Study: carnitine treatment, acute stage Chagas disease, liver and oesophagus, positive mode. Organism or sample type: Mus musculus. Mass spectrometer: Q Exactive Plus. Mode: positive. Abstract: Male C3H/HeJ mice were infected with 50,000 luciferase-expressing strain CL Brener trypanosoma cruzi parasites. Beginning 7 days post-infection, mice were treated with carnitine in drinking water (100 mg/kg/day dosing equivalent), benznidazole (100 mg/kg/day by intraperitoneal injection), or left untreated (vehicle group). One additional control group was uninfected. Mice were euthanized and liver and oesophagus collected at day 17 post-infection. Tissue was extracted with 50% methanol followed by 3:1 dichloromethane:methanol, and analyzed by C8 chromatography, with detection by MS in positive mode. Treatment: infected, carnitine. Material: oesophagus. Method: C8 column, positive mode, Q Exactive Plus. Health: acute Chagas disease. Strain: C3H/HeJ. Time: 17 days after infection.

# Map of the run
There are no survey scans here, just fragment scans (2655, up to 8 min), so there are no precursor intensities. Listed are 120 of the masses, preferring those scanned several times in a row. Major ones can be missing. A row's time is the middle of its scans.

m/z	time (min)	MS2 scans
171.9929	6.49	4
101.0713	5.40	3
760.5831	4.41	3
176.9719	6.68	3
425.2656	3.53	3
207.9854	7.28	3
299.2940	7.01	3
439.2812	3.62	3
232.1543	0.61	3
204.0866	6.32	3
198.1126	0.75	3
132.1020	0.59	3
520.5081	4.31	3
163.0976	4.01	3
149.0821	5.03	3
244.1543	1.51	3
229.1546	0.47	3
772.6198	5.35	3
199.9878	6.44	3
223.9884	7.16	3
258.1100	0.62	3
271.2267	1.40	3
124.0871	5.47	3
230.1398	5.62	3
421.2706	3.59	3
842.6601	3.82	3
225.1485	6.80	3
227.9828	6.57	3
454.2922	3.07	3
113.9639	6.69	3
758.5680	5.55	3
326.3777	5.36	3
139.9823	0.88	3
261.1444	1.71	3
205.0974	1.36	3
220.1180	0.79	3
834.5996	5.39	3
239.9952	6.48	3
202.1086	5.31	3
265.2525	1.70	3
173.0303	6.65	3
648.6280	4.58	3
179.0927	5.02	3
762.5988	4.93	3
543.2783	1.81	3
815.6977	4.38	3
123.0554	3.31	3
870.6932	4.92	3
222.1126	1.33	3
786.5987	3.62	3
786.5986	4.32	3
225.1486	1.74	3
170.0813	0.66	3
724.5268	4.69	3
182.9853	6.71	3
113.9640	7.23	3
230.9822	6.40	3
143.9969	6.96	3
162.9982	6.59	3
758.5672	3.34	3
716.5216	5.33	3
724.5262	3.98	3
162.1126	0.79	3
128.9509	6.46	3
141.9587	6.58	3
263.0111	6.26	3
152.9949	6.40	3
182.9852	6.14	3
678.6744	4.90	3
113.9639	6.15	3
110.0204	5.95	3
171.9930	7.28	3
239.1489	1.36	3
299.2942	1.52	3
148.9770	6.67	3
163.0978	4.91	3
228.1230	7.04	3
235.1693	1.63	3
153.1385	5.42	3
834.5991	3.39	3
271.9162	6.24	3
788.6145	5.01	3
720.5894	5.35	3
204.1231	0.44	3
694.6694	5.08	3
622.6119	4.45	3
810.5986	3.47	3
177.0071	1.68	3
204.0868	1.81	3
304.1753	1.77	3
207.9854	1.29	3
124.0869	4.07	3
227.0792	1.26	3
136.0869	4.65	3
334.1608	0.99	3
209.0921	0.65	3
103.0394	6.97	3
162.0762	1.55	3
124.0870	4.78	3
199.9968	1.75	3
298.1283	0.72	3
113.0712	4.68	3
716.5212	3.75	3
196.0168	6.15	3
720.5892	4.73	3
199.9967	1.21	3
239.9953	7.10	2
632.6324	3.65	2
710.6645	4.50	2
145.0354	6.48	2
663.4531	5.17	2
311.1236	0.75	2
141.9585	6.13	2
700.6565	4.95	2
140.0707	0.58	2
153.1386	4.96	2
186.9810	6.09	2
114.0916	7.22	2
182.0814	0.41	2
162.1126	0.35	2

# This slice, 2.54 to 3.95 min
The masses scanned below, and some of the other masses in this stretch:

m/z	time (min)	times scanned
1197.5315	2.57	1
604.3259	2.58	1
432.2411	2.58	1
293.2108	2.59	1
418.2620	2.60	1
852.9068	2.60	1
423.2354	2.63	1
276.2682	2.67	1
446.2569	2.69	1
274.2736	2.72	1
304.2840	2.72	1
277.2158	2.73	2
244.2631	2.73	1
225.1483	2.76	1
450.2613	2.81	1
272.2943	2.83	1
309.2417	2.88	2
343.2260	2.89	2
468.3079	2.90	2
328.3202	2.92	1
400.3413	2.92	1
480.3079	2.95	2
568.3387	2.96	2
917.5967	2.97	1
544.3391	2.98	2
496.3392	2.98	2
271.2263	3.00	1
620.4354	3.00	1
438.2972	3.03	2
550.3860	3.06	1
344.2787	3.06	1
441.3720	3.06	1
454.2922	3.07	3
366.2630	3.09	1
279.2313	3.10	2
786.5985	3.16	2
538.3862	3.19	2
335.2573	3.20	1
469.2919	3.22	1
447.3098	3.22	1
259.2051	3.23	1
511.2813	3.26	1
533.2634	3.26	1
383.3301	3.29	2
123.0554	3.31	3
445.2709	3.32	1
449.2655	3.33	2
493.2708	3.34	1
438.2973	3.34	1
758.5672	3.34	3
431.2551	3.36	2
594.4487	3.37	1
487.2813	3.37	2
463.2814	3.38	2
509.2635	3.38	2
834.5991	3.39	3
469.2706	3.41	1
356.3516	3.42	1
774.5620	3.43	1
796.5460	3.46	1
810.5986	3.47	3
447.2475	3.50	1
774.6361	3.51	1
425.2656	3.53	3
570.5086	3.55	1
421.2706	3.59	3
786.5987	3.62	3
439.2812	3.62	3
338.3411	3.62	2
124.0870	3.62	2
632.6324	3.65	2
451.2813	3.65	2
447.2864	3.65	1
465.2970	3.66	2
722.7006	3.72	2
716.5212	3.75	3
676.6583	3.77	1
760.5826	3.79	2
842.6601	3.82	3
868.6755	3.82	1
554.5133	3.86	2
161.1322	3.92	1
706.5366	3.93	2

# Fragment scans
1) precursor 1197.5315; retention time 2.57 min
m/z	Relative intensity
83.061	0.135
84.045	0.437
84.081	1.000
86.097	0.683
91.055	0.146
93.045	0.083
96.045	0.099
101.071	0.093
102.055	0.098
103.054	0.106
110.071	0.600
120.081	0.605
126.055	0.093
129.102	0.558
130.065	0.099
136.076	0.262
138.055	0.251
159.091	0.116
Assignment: Tentative composition C57H77N14O11S2+.
Annotated peaks:
- 159.091 C10H11N2+
- 138.055 C7H8NO2+
- 136.076 C8H10NO+
- 130.065 C9H8N+
- 129.102 C6H13N2O+
- 126.055 C6H8NO2+
- 120.081 C8H10N+
- 110.071 C5H8N3+
- 103.054 C8H7+
- 102.055 C4H8NO2+
- 101.071 C4H9N2O+
- 96.045 C5H6NO+
- 93.045 C5H5N2+
- 91.055 C7H7+
- 86.097 C5H12N+
- 84.081 C5H10N+
- 84.045 C4H6NO+
- 83.061 C4H7N2+

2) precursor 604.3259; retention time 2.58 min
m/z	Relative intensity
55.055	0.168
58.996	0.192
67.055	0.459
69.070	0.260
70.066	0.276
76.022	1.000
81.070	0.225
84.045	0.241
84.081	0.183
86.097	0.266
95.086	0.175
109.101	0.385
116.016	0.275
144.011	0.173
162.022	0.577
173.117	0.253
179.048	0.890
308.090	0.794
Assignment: Ion C28H50N3O9S+, likely [M+H]+ of C28H49N3O9S; structure open. Likely class: Carboxylic acids and derivatives. A better scan would help confirm this.
Annotated peaks:
- 179.048 C5H11N2O3S+
- 173.117 C9H17O3+
- 162.022 C5H8NO3S+
- 144.011 C5H6NO2S+
- 116.016 C4H6NOS+
- 109.101 C8H13+
- 95.086 C7H11+
- 86.097 C5H12N+
- 84.081 C5H10N+
- 84.045 C4H6NO+
- 81.070 C6H9+
- 76.022 C2H6NS+
- 70.066 C4H8N+
- 69.070 C5H9+
- 67.055 C5H7+
- 58.996 C2H3S+
- 55.055 C4H7+

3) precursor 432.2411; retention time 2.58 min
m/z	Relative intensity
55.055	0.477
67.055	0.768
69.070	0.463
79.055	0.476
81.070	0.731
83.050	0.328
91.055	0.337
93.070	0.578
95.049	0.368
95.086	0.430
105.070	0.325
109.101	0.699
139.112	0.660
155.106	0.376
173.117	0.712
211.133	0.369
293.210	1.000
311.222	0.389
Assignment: Fragments with one fitting formula: 109.101 C8H13+, 105.070 C8H9+, 95.086 C7H11+, 95.049 C6H7O+, 93.070 C7H9+, 91.055 C7H7+, 83.050 C5H7O+, 81.070 C6H9+, 79.055 C6H7+, 69.070 C5H9+, 67.055 C5H7+, 55.055 C4H7+. Possible markers: 91.055 (benzyl or tropylium).

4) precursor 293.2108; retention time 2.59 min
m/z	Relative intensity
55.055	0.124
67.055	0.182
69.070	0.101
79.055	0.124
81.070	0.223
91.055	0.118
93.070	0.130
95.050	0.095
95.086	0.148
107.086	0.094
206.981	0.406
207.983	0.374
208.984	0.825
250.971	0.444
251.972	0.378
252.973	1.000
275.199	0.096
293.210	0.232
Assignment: The ion is C18H29O3+. Much of the strong signal is not assigned to this ion.

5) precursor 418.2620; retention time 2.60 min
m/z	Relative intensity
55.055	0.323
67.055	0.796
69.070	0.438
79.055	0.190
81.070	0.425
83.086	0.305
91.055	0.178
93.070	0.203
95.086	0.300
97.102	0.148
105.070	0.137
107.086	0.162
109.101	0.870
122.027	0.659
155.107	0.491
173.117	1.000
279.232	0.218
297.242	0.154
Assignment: Ion C21H40NO5S+, likely [M+H]+ of C21H39NO5S; structure open. Likely class: Fatty Acyls.
Annotated peaks:
- 297.242 C18H33O3+ (loss of C3H7NO2S)
- 279.232 C18H31O2+ (loss of C3H9NO3S)
- 173.117 C9H17O3+
- 155.107 C9H15O2+
- 122.027 C3H8NO2S+
- 109.101 C8H13+
- 107.086 C8H11+
- 105.070 C8H9+
- 97.102 C7H13+
- 95.086 C7H11+
- 93.070 C7H9+
- 91.055 C7H7+
- 83.086 C6H11+
- 81.070 C6H9+
- 79.055 C6H7+
- 69.070 C5H9+
- 67.055 C5H7+
- 55.055 C4H7+

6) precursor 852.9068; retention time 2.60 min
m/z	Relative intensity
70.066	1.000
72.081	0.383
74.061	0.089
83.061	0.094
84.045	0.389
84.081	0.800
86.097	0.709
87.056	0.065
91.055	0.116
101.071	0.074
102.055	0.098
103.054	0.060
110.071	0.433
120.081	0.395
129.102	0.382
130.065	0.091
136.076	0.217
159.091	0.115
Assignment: Fragments with one fitting formula: 159.091 C10H11N2+, 130.065 C9H8N+, 120.081 C8H10N+, 110.071 C5H8N3+, 103.054 C8H7+, 102.055 C4H8NO2+, 101.071 C4H9N2O+, 91.055 C7H7+, 87.056 C3H7N2O+, 86.097 C5H12N+, 84.081 C5H10N+, 84.045 C4H6NO+, 83.061 C4H7N2+, 74.061 C3H8NO+, 72.081 C4H10N+, 70.066 C4H8N+. Possible markers: 120.081 (phenylalanine immonium), 110.071 (histidine immonium), 86.097 (leucine or isoleucine immonium).

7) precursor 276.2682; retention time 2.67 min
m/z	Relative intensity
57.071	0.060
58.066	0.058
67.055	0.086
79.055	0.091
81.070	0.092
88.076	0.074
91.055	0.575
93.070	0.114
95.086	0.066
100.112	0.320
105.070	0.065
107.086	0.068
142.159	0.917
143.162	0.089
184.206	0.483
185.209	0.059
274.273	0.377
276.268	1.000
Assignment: Tentative composition C19H34N+. This spectrum alone may not be enough to confirm it.
Annotated peaks:
- 276.268 C19H34N+ (precursor)
- 184.206 C12H26N+ (loss of C7H8)
- 142.159 C9H20N+ (loss of C10H14)
- 107.086 C8H11+ (loss of C11H23N)
- 105.070 C8H9+ (loss of C11H25N)
- 100.112 C6H14N+ (loss of C13H20)
- 95.086 C7H11+ (loss of C12H23N)
- 93.070 C7H9+ (loss of C12H25N)
- 91.055 C7H7+ (loss of C12H27N)
- 81.070 C6H9+ (loss of C13H25N)
- 79.055 C6H7+ (loss of C13H27N)
- 67.055 C5H7+
- 58.066 C3H8N+
- 57.071 C4H9+
Chance of each structure for C19H34N [M]+:
- Benzyl-dimethyl-decylammonium, CCCCCCCCCC[N+](C)(C)Cc1ccccc1 (0.34)
- other (0.66)

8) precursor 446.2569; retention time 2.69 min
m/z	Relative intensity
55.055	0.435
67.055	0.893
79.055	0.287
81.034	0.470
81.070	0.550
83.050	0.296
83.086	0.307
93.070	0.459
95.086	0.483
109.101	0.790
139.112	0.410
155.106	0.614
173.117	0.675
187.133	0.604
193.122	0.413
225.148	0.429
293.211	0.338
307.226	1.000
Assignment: Tentative composition C22H40NO6S+.
Annotated peaks:
- 307.226 C19H31O3+ (loss of C3H9NO3S)
- 293.211 C18H29O3+ (loss of C4H11NO3S)
- 225.148 C13H21O3+
- 193.122 C12H17O2+
- 187.133 C10H19O3+
- 173.117 C9H17O3+
- 155.106 C9H15O2+
- 139.112 C9H15O+
- 109.101 C8H13+
- 95.086 C7H11+
- 93.070 C7H9+
- 83.086 C6H11+
- 83.050 C5H7O+
- 81.070 C6H9+
- 81.034 C5H5O+
- 79.055 C6H7+
- 67.055 C5H7+
- 55.055 C4H7+

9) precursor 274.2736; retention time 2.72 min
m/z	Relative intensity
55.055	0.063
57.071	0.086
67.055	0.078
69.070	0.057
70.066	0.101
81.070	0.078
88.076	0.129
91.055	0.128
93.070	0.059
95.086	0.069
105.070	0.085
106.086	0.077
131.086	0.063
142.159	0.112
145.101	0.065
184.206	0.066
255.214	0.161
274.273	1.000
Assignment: Tentative composition C16H36NO2+.
Annotated peaks:
- 274.273 C16H36NO2+ (precursor)
- 184.206 C12H26N+ (loss of C4H10O2)
- 142.159 C9H20N+ (loss of C7H16O2)
- 106.086 C4H12NO2+ (loss of C12H24)
- 95.086 C7H11+
- 93.070 C7H9+
- 88.076 C4H10NO+ (loss of C12H26O)
- 81.070 C6H9+
- 70.066 C4H8N+
- 69.070 C5H9+
- 67.055 C5H7+
- 57.071 C4H9+
- 55.055 C4H7+
Chance of each structure:
- Palmitic acid, CCCCCCCCCCCCCCCC(=O)O as [M+NH4]+ (0.26)
- Lauryldiethanolamine, CCCCCCCCCCCCN(CCO)CCO as [M+H]+ (0.04)
- Methyl pentadecanoate, CCCCCCCCCCCCCCC(=O)OC as [M+NH4]+ (0.03)
- other (0.67)

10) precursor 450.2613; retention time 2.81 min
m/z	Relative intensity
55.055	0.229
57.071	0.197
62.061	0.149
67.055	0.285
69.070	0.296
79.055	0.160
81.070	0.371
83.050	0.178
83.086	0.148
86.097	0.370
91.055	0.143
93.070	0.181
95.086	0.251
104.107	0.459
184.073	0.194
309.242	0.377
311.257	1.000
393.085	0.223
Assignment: The ion is C21H41NO7P+. Likely class: Glycerophospholipids.
Annotated peaks:
- 184.073 C5H15NO4P+
- 104.107 C5H14NO+
- 95.086 C7H11+
- 93.070 C7H9+
- 91.055 C7H7+
- 86.097 C5H12N+
- 83.086 C6H11+
- 83.050 C5H7O+
- 81.070 C6H9+
- 79.055 C6H7+
- 69.070 C5H9+
- 67.055 C5H7+
- 62.061 C2H8NO+
- 57.071 C4H9+
- 55.055 C4H7+

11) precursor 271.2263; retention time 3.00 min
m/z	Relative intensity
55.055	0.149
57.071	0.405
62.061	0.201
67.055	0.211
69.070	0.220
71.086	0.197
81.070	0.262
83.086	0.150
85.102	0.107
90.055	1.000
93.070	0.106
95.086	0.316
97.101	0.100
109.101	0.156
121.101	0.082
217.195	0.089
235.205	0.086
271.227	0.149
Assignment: The ion is C16H31O3+.
Annotated peaks:
- 271.227 C16H31O3+ (precursor)
- 235.205 C16H27O+ (loss of 2 H2O)
- 217.195 C16H25+ (loss of 3 H2O)
- 121.101 C9H13+
- 109.101 C8H13+ (loss of C8H18O3)
- 97.101 C7H13+ (loss of C9H18O3)
- 95.086 C7H11+ (loss of C9H20O3)
- 93.070 C7H9+
- 85.102 C6H13+ (loss of C10H18O3)
- 83.086 C6H11+ (loss of C10H20O3)
- 81.070 C6H9+ (loss of C10H22O3)
- 71.086 C5H11+
- 69.070 C5H9+
- 67.055 C5H7+
- 57.071 C4H9+
- 55.055 C4H7+

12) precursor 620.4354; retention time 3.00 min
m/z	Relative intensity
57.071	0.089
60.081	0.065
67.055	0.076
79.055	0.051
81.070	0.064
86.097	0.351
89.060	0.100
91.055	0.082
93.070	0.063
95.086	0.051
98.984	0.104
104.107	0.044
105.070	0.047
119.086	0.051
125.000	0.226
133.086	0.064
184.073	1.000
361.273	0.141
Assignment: Fragments with one fitting formula: 119.086 C9H11+, 95.086 C7H11+, 93.070 C7H9+, 91.055 C7H7+, 89.060 C4H9O2+, 86.097 C5H12N+, 81.070 C6H9+, 79.055 C6H7+, 67.055 C5H7+, 60.081 C3H10N+, 57.071 C4H9+.

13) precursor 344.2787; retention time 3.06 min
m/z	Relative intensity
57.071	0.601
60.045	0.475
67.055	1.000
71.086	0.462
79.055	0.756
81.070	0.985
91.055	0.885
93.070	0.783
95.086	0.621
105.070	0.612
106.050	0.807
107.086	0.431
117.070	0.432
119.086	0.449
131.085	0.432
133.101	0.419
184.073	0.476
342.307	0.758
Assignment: Level 3: related to FA 22:4 amide of serine, with -C6H4 (-76.0313 Da). Formula C19H37NO4, [M+H]+. The formula is firmer than the structure.
Annotated peaks:
- 133.101 C10H13+
- 131.085 C10H11+
- 119.086 C9H11+
- 117.070 C9H9+
- 107.086 C8H11+
- 106.050 C3H8NO3+
- 105.070 C8H9+
- 95.086 C7H11+
- 93.070 C7H9+
- 91.055 C7H7+
- 81.070 C6H9+
- 79.055 C6H7+
- 71.086 C5H11+
- 67.055 C5H7+
- 60.045 C2H6NO+
- 57.071 C4H9+

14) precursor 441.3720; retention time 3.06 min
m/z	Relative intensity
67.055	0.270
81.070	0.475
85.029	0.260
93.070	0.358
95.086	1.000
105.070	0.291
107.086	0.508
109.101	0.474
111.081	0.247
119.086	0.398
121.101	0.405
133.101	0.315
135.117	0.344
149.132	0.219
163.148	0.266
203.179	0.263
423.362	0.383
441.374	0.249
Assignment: The ion is C30H49O2+. Likely class: Prenol lipids.
Annotated peaks:
- 441.374 C30H49O2+ (precursor)
- 423.362 C30H47O+ (loss of H2O)
- 203.179 C15H23+
- 163.148 C12H19+
- 149.132 C11H17+
- 135.117 C10H15+
- 133.101 C10H13+
- 121.101 C9H13+
- 119.086 C9H11+
- 111.081 C7H11O+
- 109.101 C8H13+
- 107.086 C8H11+
- 105.070 C8H9+
- 95.086 C7H11+
- 93.070 C7H9+
- 85.029 C4H5O2+
- 81.070 C6H9+
- 67.055 C5H7+
Chance of each structure for C30H48O2 [M+H]+:
- allobetulone, CC1(C)CCC23CCC4(C)C(CCC5C6(C)CCC(=O)C(C)(C)C6CCC54C)C2C1OC3 (0.08)
- Betulinaldehyde, C=C(C)C1CCC2(C=O)CCC3(C)C(CCC4C5(C)CCC(O)C(C)(C)C5CCC43C)C12 (0.04)
- CC1(C)CCC23CCC4(C)C(CCC5C6(C)C(=O)CCC(C)(C)C6CCC54C)C2C1OC3 (0.04)
- C=C(C=O)C1CCC2(C)CCC3(C)C(CCC4C5(C)CCC(O)C(C)(C)C5CCC43C)C12 (0.03)
- other (0.81)

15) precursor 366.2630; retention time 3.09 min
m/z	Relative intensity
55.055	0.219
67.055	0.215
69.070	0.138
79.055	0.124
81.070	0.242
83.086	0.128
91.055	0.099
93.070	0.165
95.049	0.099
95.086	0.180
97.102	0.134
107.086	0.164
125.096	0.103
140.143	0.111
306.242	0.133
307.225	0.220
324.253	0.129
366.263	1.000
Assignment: The ion is C21H36NO4+.
Annotated peaks:
- 366.263 C21H36NO4+ (precursor)
- 324.253 C19H34NO3+ (loss of C2H2O)
- 306.242 C19H32NO2+ (loss of C2H4O2)
- 140.143 C9H18N+
- 125.096 C8H13O+
- 107.086 C8H11+
- 97.102 C7H13+
- 95.086 C7H11+
- 95.049 C6H7O+
- 93.070 C7H9+
- 91.055 C7H7+
- 83.086 C6H11+
- 81.070 C6H9+
- 79.055 C6H7+
- 69.070 C5H9+
- 67.055 C5H7+
- 55.055 C4H7+

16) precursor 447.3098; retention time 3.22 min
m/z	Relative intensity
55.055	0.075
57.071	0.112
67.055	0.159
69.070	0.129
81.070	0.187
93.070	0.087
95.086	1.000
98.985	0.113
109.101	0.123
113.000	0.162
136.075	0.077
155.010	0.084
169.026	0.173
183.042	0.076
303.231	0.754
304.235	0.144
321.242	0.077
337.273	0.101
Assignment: Tentative composition C27H43O5+.
Annotated peaks:
- 337.273 C21H37O3+ (loss of C6H6O2)
- 321.242 C20H33O3+ (loss of C7H10O2)
- 303.231 C20H31O2+ (loss of C7H12O3)
- 109.101 C8H13+
- 95.086 C7H11+
- 93.070 C7H9+
- 81.070 C6H9+
- 69.070 C5H9+
- 67.055 C5H7+
- 57.071 C4H9+
- 55.055 C4H7+
Chance of each structure for C27H42O5 [M+H]+:
- CC(C)CCCC(C)C1CCC2C(=CC(=O)OC3(C)CCC(O)CC3=O)C(=O)CCC21C (0.25)
- other (0.75)

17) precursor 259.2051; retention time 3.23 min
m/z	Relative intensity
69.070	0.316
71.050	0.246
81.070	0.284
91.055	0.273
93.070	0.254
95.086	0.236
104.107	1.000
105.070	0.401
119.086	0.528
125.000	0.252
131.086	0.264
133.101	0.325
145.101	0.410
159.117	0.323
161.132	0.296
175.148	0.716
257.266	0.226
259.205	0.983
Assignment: Fragments with one fitting formula: 161.132 C12H17+, 159.117 C12H15+, 145.101 C11H13+, 133.101 C10H13+, 131.086 C10H11+, 119.086 C9H11+, 105.070 C8H9+, 95.086 C7H11+, 93.070 C7H9+, 91.055 C7H7+, 81.070 C6H9+, 71.050 C4H7O+, 69.070 C5H9+. Possible markers: 91.055 (benzyl or tropylium).

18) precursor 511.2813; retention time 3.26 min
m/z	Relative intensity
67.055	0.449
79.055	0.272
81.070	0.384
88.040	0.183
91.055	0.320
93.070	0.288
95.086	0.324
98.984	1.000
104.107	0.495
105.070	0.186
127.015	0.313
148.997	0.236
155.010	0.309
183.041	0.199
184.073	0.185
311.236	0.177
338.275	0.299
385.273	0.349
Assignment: Fragments with one fitting formula: 105.070 C8H9+, 104.107 C5H14NO+, 95.086 C7H11+, 93.070 C7H9+, 91.055 C7H7+, 88.040 C3H6NO2+, 81.070 C6H9+, 79.055 C6H7+, 67.055 C5H7+. Possible markers: 104.107 (choline), 91.055 (benzyl or tropylium).

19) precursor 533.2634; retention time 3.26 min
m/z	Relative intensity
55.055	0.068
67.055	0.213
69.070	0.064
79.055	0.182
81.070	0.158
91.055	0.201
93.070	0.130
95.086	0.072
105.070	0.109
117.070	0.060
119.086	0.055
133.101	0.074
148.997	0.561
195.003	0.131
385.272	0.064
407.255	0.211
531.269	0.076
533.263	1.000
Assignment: Ion C27H43NaO7P+, likely [M+Na]+ of C27H43O7P; structure open. Likely class: Glycerophospholipids.
Annotated peaks:
- 533.263 C27H43NaO7P+ (precursor)
- 385.272 C23H38NaO3+ (loss of C4H5O4P)
- 195.003 C3H9NaO6P+
- 148.997 C2H7NaO4P+
- 133.101 C10H13+
- 119.086 C9H11+
- 117.070 C9H9+
- 105.070 C8H9+
- 95.086 C7H11+
- 93.070 C7H9+
- 91.055 C7H7+
- 81.070 C6H9+
- 79.055 C6H7+
- 69.070 C5H9+
- 67.055 C5H7+
- 55.055 C4H7+
Chance of each structure for C27H43O7P [M+Na]+:
- CCC=CCC=CCC=CCC=CCC=CCC=CCCC(=O)OCC(O)COP(=O)(O)OCC (in silico) (0.19)
- CCC=CCC=CCC=CCC=CCC=CCC=CCCC(=O)OCC(O)COP(=O)(OC)OC (0.03)
- other (0.78)

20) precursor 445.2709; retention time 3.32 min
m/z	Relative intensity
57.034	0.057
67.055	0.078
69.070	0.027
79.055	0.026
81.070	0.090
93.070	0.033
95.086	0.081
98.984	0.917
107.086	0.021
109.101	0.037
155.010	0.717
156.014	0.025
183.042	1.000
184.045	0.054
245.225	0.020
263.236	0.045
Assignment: Tentative composition C23H42O6P+. This ion alone may not settle the call.
Annotated peaks:
- 183.042 C5H12O5P+
- 155.010 C3H8O5P+
- 98.984 H4O4P+
- 95.086 C7H11+
- 81.070 C6H9+
- 67.055 C5H7+
- 57.034 C3H5O+

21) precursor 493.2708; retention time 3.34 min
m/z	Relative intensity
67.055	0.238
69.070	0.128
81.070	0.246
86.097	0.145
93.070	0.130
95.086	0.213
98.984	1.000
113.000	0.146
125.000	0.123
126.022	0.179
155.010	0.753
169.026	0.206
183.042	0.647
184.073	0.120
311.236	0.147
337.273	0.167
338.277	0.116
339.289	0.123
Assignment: Fragments with one fitting formula: 95.086 C7H11+, 93.070 C7H9+, 86.097 C5H12N+, 81.070 C6H9+, 69.070 C5H9+, 67.055 C5H7+.

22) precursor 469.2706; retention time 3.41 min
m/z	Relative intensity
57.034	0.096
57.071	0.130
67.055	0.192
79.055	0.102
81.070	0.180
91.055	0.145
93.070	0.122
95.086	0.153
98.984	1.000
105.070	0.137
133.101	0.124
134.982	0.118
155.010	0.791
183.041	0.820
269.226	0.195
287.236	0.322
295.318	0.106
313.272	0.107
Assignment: Candidate ion formulas, none certain: C25H42O6P+, score 0.52. If right, neutral C25H41O6P, [M+H]+. If C25H42O6P+: peaks explained: 287.236 C20H31O+, 269.226 C20H29+, 183.041 C5H12O5P+, 155.010 C3H8O5P+, 133.101 C10H13+, 105.070 C8H9+, 98.984 H4O4P+, 95.086 C7H11+, 93.070 C7H9+, 91.055 C7H7+, 81.070 C6H9+, 79.055 C6H7+, 67.055 C5H7+, 57.071 C4H9+, 57.034 C3H5O+.

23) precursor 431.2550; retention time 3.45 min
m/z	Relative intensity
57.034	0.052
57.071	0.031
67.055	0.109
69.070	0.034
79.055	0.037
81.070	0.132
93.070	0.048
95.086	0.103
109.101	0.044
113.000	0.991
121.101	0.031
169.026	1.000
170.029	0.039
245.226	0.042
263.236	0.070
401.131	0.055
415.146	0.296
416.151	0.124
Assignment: The ion is C22H40O6P+. This ion alone may not settle the call.
Annotated peaks:
- 263.236 C18H31O+ (loss of C4H9O5P)
- 169.026 C4H10O5P+
- 113.000 CH6O4P+
- 109.101 C8H13+
- 95.086 C7H11+
- 93.070 C7H9+
- 81.070 C6H9+
- 67.055 C5H7+
- 57.034 C3H5O+

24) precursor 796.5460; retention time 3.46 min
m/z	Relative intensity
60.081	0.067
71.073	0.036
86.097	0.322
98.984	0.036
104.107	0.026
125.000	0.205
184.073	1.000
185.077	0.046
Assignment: The ion is C42H80NNaO9P+. Likely class: Glycerophospholipids. This ion alone may not settle the call.
Annotated peaks:
- 86.097 C5H12N+
- 60.081 C3H10N+

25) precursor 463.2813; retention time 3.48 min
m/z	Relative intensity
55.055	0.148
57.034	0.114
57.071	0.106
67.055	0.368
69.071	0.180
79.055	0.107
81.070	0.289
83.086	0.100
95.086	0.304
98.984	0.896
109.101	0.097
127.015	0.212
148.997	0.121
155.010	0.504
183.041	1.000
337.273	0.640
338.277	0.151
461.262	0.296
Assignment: [M+H]+ of C23H43O7P; a weak lead is CCCCCC=CCC=CCCCCCCCC(=O)OCC(O)COP(=O)(O)OCC or something close to it. Likely class: Glycerophospholipids.
Annotated peaks:
- 337.273 C21H37O3+ (loss of C2H7O4P)
- 183.041 C5H12O5P+
- 155.010 C3H8O5P+
- 127.015 C2H8O4P+
- 109.101 C8H13+
- 98.984 H4O4P+
- 95.086 C7H11+
- 83.086 C6H11+
- 81.070 C6H9+
- 79.055 C6H7+
- 69.071 C5H9+
- 67.055 C5H7+
- 57.071 C4H9+
- 57.034 C3H5O+
- 55.055 C4H7+

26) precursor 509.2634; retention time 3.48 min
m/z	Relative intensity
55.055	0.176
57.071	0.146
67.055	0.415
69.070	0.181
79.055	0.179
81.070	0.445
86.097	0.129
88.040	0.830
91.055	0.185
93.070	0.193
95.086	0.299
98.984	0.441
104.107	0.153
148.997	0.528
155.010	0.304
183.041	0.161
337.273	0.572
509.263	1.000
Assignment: Fragments with one fitting formula: 104.107 C5H14NO+, 95.086 C7H11+, 93.070 C7H9+, 91.055 C7H7+, 88.040 C3H6NO2+, 86.097 C5H12N+, 81.070 C6H9+, 79.055 C6H7+, 69.070 C5H9+, 67.055 C5H7+, 57.071 C4H9+, 55.055 C4H7+. Possible markers: 104.107 (choline), 91.055 (benzyl or tropylium).

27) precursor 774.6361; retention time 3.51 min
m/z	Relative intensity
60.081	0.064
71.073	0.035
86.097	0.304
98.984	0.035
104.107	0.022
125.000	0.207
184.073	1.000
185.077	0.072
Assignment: Level 3: PC O-36:1 | C44H88NO7P | [M+H]+. Only the total of carbons and double bonds is known.
Annotated peaks:
- 184.073 C5H15NO4P+
- 125.000 C2H6O4P+
- 86.097 C5H12N+
- 60.081 C3H10N+

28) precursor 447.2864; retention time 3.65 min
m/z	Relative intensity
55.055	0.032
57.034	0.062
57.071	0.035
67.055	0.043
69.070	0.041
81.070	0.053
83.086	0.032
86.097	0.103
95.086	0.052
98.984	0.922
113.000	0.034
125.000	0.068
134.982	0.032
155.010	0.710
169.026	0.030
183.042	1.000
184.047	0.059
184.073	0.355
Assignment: Fragments with one fitting formula: 95.086 C7H11+, 86.097 C5H12N+, 81.070 C6H9+, 57.034 C3H5O+.

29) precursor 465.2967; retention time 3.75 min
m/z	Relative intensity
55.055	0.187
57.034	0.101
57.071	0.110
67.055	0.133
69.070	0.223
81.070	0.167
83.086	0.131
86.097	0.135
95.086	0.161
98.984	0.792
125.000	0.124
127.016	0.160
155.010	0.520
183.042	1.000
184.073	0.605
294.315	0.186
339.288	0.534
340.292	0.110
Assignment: Fragments with one fitting formula: 95.086 C7H11+, 86.097 C5H12N+, 83.086 C6H11+, 81.070 C6H9+, 69.070 C5H9+, 67.055 C5H7+, 57.071 C4H9+, 57.034 C3H5O+, 55.055 C4H7+.

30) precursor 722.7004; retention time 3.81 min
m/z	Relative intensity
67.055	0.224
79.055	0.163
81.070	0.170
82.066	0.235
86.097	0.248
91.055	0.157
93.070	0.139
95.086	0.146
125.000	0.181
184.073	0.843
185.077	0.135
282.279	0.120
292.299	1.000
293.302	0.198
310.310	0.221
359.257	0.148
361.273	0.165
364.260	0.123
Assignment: Fragments with one fitting formula: 95.086 C7H11+, 93.070 C7H9+, 91.055 C7H7+, 86.097 C5H12N+, 82.066 C5H8N+, 81.070 C6H9+, 79.055 C6H7+, 67.055 C5H7+. Possible markers: 91.055 (benzyl or tropylium).

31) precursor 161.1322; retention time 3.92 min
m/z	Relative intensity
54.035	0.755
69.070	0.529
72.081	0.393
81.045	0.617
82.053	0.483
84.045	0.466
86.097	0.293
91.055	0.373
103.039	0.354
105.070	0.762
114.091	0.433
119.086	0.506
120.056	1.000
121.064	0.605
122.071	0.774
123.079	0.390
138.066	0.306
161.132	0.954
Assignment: Mass differences fit C3H6 to 119.086, C4H8 to 105.070. Fragments with one fitting formula: 119.086 C9H11+, 105.070 C8H9+, 91.055 C7H7+, 69.070 C5H9+. Possible markers: 91.055 (benzyl or tropylium).

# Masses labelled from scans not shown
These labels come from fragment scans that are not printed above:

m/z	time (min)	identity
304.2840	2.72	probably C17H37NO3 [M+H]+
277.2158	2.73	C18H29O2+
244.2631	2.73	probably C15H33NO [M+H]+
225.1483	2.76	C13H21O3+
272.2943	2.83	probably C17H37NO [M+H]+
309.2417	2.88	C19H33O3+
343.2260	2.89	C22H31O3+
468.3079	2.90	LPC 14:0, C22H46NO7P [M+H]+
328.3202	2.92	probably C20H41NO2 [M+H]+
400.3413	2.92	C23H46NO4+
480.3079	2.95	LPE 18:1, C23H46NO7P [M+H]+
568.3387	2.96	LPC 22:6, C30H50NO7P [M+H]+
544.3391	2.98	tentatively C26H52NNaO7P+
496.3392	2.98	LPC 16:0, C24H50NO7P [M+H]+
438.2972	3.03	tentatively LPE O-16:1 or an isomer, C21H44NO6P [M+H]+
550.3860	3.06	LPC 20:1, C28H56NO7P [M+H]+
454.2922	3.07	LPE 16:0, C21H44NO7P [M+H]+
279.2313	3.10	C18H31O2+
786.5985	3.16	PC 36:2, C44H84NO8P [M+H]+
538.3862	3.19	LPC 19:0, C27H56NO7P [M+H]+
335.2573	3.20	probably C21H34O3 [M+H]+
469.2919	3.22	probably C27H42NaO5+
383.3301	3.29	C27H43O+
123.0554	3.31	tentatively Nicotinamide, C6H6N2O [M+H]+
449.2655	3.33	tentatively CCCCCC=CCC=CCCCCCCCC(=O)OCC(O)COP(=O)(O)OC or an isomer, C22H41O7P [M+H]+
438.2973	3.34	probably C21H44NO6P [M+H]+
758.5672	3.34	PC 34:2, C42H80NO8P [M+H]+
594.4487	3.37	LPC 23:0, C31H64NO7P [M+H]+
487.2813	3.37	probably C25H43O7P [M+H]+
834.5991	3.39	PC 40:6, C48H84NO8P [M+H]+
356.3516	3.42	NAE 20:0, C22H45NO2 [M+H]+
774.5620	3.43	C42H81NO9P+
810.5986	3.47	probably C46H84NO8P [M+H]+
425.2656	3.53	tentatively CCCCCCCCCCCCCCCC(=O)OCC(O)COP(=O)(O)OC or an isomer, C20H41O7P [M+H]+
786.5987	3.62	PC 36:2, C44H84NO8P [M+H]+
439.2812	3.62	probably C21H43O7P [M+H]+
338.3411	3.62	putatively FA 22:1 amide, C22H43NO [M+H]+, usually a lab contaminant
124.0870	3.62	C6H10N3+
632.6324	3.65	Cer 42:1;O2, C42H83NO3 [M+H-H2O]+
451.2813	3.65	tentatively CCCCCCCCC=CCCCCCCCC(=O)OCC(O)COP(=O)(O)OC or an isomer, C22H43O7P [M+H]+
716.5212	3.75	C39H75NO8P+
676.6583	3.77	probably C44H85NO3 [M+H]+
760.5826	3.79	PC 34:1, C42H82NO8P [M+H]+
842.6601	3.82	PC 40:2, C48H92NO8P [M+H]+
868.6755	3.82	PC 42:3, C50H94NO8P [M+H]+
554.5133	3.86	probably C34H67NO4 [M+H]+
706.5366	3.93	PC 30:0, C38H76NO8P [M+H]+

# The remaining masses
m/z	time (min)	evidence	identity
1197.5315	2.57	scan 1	tentatively C57H77N14O11S2+
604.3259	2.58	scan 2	probably C28H49N3O9S [M+H]+
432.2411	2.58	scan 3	unknown
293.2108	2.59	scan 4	probably C18H29O3+ (the spectrum may be mixed)
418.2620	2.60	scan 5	probably C21H39NO5S [M+H]+
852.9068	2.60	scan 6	unknown
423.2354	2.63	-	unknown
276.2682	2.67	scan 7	tentatively C19H34N+
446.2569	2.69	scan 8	tentatively C22H40NO6S+
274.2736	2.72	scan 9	tentatively C16H36NO2+
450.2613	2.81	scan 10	C21H41NO7P+
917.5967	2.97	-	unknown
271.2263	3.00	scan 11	C16H31O3+
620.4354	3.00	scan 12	unknown
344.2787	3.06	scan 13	probably C19H37NO4 [M+H]+
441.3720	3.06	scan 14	C30H49O2+
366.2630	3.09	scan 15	C21H36NO4+
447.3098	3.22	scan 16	tentatively C27H43O5+
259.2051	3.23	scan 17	unknown
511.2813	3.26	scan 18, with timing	probably [M+H]+ of the molecule that gives 533.2634 (C27H43O7P)
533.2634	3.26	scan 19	probably C27H43O7P [M+Na]+
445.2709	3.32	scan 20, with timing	probably [M+H-H2O]+ of the molecule that gives 463.2814 (tentatively CCCCCC=CCC=CCCCCCCCC(=O)OCC(O)COP(=O)(O)OCC or an isomer)
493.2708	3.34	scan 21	unknown
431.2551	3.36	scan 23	probably C22H40O6P+
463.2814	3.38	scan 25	tentatively CCCCCC=CCC=CCCCCCCCC(=O)OCC(O)COP(=O)(O)OCC or an isomer, C23H43O7P [M+H]+
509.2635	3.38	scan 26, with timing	probably [M+Na]+ of the molecule that gives 487.2813 (C25H43O7P)
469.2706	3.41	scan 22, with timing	probably [M+H-H2O]+ of the molecule that gives 487.2813 (C25H43O7P)
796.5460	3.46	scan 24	probably C42H80NNaO9P+
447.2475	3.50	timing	probably [M+Na]+ of the molecule that gives 425.2656 (tentatively CCCCCCCCCCCCCCCC(=O)OCC(O)COP(=O)(O)OC or an isomer)
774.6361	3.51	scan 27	PC O-36:1, C44H88NO7P [M+H]+
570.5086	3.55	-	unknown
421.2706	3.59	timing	probably [M+H-H2O]+ of the molecule that gives 439.2812 (C21H43O7P)
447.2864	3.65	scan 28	unknown
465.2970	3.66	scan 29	unknown
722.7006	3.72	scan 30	unknown
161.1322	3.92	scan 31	unknown

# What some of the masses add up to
- At 3.26 min, 2 masses probably come from one molecule, C27H43O7P: 533.2634 [M+Na]+ and 511.2813 [M+H]+.
- At 3.37 min, 3 masses probably come from one molecule, C25H43O7P: 487.2813 [M+H]+, 509.2635 [M+Na]+ and 469.2706 [M+H-H2O]+.
- At 3.38 min, 2 masses probably come from one molecule, tentatively CCCCCC=CCC=CCCCCCCCC(=O)OCC(O)COP(=O)(O)OCC or an isomer (C23H43O7P): 463.2814 [M+H]+ and 445.2709 [M+H-H2O]+.
- At 3.53 min, 2 masses probably come from one molecule, tentatively CCCCCCCCCCCCCCCC(=O)OCC(O)COP(=O)(O)OC or an isomer (C20H41O7P): 425.2656 [M+H]+ and 447.2475 [M+Na]+.
- At 3.62 min, 2 masses probably come from one molecule, C21H43O7P: 439.2812 [M+H]+ and 421.2706 [M+H-H2O]+.